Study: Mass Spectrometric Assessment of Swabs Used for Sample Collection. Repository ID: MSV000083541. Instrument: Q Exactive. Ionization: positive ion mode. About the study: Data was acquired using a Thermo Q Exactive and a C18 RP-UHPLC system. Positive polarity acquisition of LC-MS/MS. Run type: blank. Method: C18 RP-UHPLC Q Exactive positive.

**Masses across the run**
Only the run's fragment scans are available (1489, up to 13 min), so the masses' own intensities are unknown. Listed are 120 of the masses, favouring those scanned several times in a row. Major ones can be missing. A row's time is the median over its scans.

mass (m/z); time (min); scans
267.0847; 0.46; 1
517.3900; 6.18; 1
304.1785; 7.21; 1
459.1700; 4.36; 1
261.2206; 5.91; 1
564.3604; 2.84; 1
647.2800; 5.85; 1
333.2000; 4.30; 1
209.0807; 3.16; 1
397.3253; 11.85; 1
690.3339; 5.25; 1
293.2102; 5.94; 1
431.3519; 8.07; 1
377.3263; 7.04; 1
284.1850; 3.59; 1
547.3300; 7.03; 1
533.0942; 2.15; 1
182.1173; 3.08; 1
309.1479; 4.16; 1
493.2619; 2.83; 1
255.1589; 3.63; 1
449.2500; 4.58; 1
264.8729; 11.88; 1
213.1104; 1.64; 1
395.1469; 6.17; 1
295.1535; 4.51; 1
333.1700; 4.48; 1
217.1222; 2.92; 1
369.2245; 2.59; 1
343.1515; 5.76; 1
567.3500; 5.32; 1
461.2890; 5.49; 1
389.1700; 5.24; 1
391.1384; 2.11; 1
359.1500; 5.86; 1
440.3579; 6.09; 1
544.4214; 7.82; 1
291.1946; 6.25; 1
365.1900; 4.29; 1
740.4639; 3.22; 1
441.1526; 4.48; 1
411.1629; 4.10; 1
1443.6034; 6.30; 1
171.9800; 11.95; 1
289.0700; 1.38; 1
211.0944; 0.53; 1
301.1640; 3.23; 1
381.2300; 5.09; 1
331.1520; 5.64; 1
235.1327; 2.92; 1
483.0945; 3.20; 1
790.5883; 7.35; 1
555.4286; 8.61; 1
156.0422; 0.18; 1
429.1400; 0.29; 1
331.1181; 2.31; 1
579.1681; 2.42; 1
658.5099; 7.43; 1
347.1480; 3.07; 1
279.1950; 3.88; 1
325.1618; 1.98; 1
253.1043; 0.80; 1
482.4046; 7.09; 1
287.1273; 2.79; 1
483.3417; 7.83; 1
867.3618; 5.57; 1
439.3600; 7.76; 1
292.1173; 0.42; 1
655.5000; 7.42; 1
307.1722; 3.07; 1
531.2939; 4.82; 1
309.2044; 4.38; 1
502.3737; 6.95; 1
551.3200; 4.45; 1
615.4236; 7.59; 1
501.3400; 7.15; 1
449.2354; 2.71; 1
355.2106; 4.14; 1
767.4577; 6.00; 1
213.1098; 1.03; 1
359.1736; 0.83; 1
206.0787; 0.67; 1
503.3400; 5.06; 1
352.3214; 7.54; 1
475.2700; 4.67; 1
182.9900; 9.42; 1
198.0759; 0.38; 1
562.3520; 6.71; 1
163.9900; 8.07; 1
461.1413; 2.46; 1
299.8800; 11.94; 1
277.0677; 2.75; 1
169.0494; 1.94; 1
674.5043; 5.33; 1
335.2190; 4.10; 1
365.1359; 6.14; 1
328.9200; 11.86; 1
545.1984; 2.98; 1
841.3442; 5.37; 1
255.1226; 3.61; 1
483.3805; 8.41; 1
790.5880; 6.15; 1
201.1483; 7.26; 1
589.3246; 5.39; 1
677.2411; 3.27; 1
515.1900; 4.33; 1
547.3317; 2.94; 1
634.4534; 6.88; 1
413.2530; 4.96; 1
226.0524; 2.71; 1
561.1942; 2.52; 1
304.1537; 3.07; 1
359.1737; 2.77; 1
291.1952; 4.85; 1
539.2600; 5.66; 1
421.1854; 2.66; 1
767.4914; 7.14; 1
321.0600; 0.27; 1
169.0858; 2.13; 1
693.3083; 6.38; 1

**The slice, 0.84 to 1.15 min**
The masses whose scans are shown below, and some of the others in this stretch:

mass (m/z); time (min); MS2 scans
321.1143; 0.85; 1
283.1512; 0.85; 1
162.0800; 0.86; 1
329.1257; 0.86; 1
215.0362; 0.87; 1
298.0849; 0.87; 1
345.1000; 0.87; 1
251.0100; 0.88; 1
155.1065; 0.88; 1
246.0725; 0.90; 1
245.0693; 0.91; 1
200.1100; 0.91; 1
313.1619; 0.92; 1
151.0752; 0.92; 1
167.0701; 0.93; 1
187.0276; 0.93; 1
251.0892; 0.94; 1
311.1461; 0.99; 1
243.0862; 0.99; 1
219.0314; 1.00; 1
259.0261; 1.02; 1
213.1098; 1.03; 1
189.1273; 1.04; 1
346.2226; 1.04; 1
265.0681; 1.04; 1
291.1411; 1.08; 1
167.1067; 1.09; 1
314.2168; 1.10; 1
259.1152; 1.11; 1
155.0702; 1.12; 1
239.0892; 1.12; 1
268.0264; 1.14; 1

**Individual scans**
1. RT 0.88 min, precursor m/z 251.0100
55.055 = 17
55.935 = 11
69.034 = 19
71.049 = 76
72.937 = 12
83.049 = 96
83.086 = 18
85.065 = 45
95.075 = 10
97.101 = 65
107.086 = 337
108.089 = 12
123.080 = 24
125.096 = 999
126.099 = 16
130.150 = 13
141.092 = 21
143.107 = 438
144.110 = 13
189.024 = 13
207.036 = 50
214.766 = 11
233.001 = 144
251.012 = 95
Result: No confident match or formula.

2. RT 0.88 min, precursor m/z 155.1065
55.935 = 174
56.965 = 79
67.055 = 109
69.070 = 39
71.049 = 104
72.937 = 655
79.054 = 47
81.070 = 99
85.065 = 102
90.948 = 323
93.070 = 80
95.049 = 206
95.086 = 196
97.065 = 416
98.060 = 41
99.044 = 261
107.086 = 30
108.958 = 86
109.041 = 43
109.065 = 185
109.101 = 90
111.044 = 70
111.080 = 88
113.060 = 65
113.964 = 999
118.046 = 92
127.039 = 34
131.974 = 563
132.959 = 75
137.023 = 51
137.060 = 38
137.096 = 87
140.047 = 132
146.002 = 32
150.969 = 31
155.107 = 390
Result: Ion C9H15O2+, likely [M+H]+ of C9H14O2; structure open. Some main peaks are unassigned, so the spectrum may be mixed.

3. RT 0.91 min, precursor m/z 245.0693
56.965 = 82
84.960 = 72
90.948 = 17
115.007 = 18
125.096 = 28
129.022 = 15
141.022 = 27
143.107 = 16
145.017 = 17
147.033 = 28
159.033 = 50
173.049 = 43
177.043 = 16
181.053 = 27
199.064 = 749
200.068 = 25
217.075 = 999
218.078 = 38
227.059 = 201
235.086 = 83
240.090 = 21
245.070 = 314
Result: Reads as metal adduct ion.

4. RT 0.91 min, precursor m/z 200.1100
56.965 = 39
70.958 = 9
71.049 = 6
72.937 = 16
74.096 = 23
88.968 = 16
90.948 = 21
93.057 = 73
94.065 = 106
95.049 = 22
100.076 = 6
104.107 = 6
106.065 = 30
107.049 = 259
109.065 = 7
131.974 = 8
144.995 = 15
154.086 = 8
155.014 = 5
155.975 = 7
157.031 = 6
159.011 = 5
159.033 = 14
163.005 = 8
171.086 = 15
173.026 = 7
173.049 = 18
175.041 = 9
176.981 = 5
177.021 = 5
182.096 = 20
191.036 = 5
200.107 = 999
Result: Tentative formulas, best first: C10H18NOS+ 0.87. If C10H18NOS+: fragments: 107.049 C7H7O+, 106.065 C7H8N+, 95.049 C6H7O+, 94.065 C6H8N+, 74.096 C4H12N+.

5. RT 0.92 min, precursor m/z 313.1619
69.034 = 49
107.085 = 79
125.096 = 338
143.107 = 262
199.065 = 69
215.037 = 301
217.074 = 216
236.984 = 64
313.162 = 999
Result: Low-mass fragments fit 107.085 C8H11+, 69.034 C4H5O+.

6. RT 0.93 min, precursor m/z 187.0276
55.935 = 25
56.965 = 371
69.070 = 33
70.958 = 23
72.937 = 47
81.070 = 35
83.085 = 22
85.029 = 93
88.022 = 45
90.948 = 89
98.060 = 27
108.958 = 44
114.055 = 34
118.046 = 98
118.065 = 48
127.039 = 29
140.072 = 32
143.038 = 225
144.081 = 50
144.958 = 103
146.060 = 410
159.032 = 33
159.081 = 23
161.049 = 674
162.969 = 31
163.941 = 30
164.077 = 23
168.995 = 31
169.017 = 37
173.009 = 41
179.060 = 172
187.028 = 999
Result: Reads as calcium adduct ion (CaC7H10NONa+).

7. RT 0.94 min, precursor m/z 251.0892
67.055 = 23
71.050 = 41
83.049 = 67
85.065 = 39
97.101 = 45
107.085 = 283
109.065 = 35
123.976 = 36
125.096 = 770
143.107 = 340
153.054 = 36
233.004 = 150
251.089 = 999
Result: Tentative formulas, best first: C11H16NaO5+ 0.13. Low-mass fragments fit 107.085 C8H11+, 97.101 C7H13+, 85.065 C5H9O+, 83.049 C5H7O+, 71.050 C4H7O+.

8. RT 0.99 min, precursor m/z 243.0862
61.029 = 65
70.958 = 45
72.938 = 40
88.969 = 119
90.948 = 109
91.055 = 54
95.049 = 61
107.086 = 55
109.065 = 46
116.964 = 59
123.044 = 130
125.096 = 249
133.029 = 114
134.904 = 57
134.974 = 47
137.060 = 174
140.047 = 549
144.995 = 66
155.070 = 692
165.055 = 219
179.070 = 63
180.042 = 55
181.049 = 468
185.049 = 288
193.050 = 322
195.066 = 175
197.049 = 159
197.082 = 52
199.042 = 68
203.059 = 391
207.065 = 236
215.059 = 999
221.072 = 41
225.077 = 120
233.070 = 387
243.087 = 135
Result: Ion C11H15O6+, likely [M+H]+ of C11H14O6; structure open.
Annotated peaks: 61.029 C2H5O2+ | 91.055 C7H7+ | 95.049 C6H7O+ | 107.086 C8H11+ | 109.065 C7H9O+ | 123.044 C7H7O2+ | 125.096 C8H13O+ | 133.029 C8H5O2+ | 137.060 C8H9O2+ | 140.047 C7H8O3+• | 155.070 C8H11O3+ | 165.055 C9H9O3+ | 179.070 C10H11O3+ | 181.049 C9H9O4+ | 193.050 C10H9O4+ | 195.066 C10H11O4+ | 197.082 C10H13O4+ | 207.065 C11H11O4+ | 225.077 C11H13O5+ | 243.087 C11H15O6+ precursor
Structure candidates for C11H14O6 [M+H]+, most likely first: 2,3-dihydroxy-1-(4-hydroxy-3,5-dimethoxyphenyl)propan-1-one, COc1cc(C(=O)C(O)CO)cc(OC)c1O, p=0.43 | COc1cc(C(=O)C(O)CO)cc(CO)c1O, p=0.04 | none of these, p=0.53

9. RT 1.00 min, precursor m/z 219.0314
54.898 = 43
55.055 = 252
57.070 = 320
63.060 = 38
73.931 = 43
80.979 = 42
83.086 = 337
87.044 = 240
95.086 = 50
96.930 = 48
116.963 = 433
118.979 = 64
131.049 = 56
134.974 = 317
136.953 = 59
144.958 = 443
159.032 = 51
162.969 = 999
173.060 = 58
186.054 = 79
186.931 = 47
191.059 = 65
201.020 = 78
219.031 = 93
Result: Reads as iron adduct ion (FeC7H15O4+).

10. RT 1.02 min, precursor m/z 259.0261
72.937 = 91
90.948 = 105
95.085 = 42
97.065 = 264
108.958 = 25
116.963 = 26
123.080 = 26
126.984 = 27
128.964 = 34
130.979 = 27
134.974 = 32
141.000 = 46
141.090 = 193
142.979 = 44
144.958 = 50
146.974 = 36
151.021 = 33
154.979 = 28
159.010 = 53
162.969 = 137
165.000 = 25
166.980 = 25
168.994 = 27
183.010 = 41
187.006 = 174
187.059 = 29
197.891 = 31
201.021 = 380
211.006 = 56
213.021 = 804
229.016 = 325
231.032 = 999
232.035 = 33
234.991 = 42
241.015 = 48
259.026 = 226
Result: Reads as iron adduct ion (FeC9H15O5+).

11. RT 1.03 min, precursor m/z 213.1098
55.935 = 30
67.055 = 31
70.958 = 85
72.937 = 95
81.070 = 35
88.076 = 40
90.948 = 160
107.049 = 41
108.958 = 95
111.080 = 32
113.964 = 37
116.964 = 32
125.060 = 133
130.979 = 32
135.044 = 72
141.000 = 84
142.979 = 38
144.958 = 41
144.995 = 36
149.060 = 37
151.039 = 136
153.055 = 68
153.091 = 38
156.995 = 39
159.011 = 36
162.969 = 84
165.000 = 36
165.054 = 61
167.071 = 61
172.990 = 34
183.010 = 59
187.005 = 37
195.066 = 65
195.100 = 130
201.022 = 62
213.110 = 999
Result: Best ion formula, uncertain: C9H18NaO4+. This spectrum alone may not be enough to confirm it.

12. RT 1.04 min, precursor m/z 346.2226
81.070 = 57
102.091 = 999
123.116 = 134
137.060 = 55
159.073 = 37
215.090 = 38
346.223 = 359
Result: Best ion formula, uncertain: C17H32NO6+.
Annotated peaks: 81.070 C6H9+ | 102.091 C5H12NO+ | 123.116 C9H15+ | 137.060 C8H9O2+ | 346.223 C17H32NO6+ precursor

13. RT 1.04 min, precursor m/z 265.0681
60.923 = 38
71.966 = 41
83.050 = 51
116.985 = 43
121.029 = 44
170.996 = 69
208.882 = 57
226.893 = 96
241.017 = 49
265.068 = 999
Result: Elutes with scan 8, and together they fit one molecule, C11H14O6, as [M+H]+ there and [M+Na]+ here. So this ion is probably C11H14NaO6+.

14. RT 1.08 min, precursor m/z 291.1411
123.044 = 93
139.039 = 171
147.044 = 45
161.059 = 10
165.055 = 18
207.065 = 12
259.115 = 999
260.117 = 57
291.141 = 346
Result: Tentative formulas, best first: C11H24NaO7+ 0.35; C17H23O2S+ 0.17. Precursor loses CH4O to 259.115. Low-mass fragments fit 123.044 C7H7O2+.

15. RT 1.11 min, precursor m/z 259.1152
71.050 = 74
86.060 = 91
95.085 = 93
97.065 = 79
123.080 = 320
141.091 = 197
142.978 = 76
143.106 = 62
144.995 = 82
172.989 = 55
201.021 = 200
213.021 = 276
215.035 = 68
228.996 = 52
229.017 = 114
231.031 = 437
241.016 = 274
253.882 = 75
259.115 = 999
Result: Low-mass fragments fit 97.065 C6H9O+, 95.085 C7H11+, 86.060 C4H8NO+, 71.050 C4H7O+.

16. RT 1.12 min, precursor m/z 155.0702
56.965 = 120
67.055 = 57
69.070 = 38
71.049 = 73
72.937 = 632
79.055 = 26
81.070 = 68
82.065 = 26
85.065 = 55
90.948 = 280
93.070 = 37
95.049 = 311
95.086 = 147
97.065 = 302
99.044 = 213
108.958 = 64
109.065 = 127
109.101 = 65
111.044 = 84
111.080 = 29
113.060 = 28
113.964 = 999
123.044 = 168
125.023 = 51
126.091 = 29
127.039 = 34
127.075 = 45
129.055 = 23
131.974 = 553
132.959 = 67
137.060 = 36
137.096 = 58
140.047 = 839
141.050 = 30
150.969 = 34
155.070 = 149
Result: Ion C8H11O3+, likely [M+H]+ of C8H10O3; structure open. Some main peaks are unassigned, so the spectrum may be mixed.

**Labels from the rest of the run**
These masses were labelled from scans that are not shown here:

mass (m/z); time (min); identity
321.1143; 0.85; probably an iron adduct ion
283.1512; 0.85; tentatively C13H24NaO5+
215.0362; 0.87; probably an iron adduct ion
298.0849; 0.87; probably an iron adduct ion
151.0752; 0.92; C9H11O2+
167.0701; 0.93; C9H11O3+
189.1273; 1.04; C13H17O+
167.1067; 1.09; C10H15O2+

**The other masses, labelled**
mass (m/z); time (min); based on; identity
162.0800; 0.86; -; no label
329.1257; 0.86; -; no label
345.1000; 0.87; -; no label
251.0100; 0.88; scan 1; no label
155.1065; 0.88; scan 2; probably C9H14O2 [M+H]+ (the spectrum may be mixed)
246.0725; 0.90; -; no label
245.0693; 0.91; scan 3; probably a metal adduct ion
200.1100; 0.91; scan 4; no label
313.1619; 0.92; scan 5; no label
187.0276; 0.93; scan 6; probably a calcium adduct ion
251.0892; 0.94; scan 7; no label
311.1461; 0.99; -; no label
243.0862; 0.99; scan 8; probably C11H14O6 [M+H]+
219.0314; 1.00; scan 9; probably an iron adduct ion
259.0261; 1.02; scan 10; probably an iron adduct ion
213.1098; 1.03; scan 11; tentatively C9H18NaO4+
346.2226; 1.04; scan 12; tentatively C17H32NO6+
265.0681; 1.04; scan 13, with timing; probably [M+Na]+ of the molecule that gives 243.0862 (C11H14O6)
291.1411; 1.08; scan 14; no label
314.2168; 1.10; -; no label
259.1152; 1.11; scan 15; no label
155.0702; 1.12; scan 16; probably C8H10O3 [M+H]+ (the spectrum may be mixed)
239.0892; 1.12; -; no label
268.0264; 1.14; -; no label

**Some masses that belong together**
- At 0.99 min, 2 masses probably come from one molecule, C11H14O6: 243.0862 [M+H]+ and 265.0681 [M+Na]+.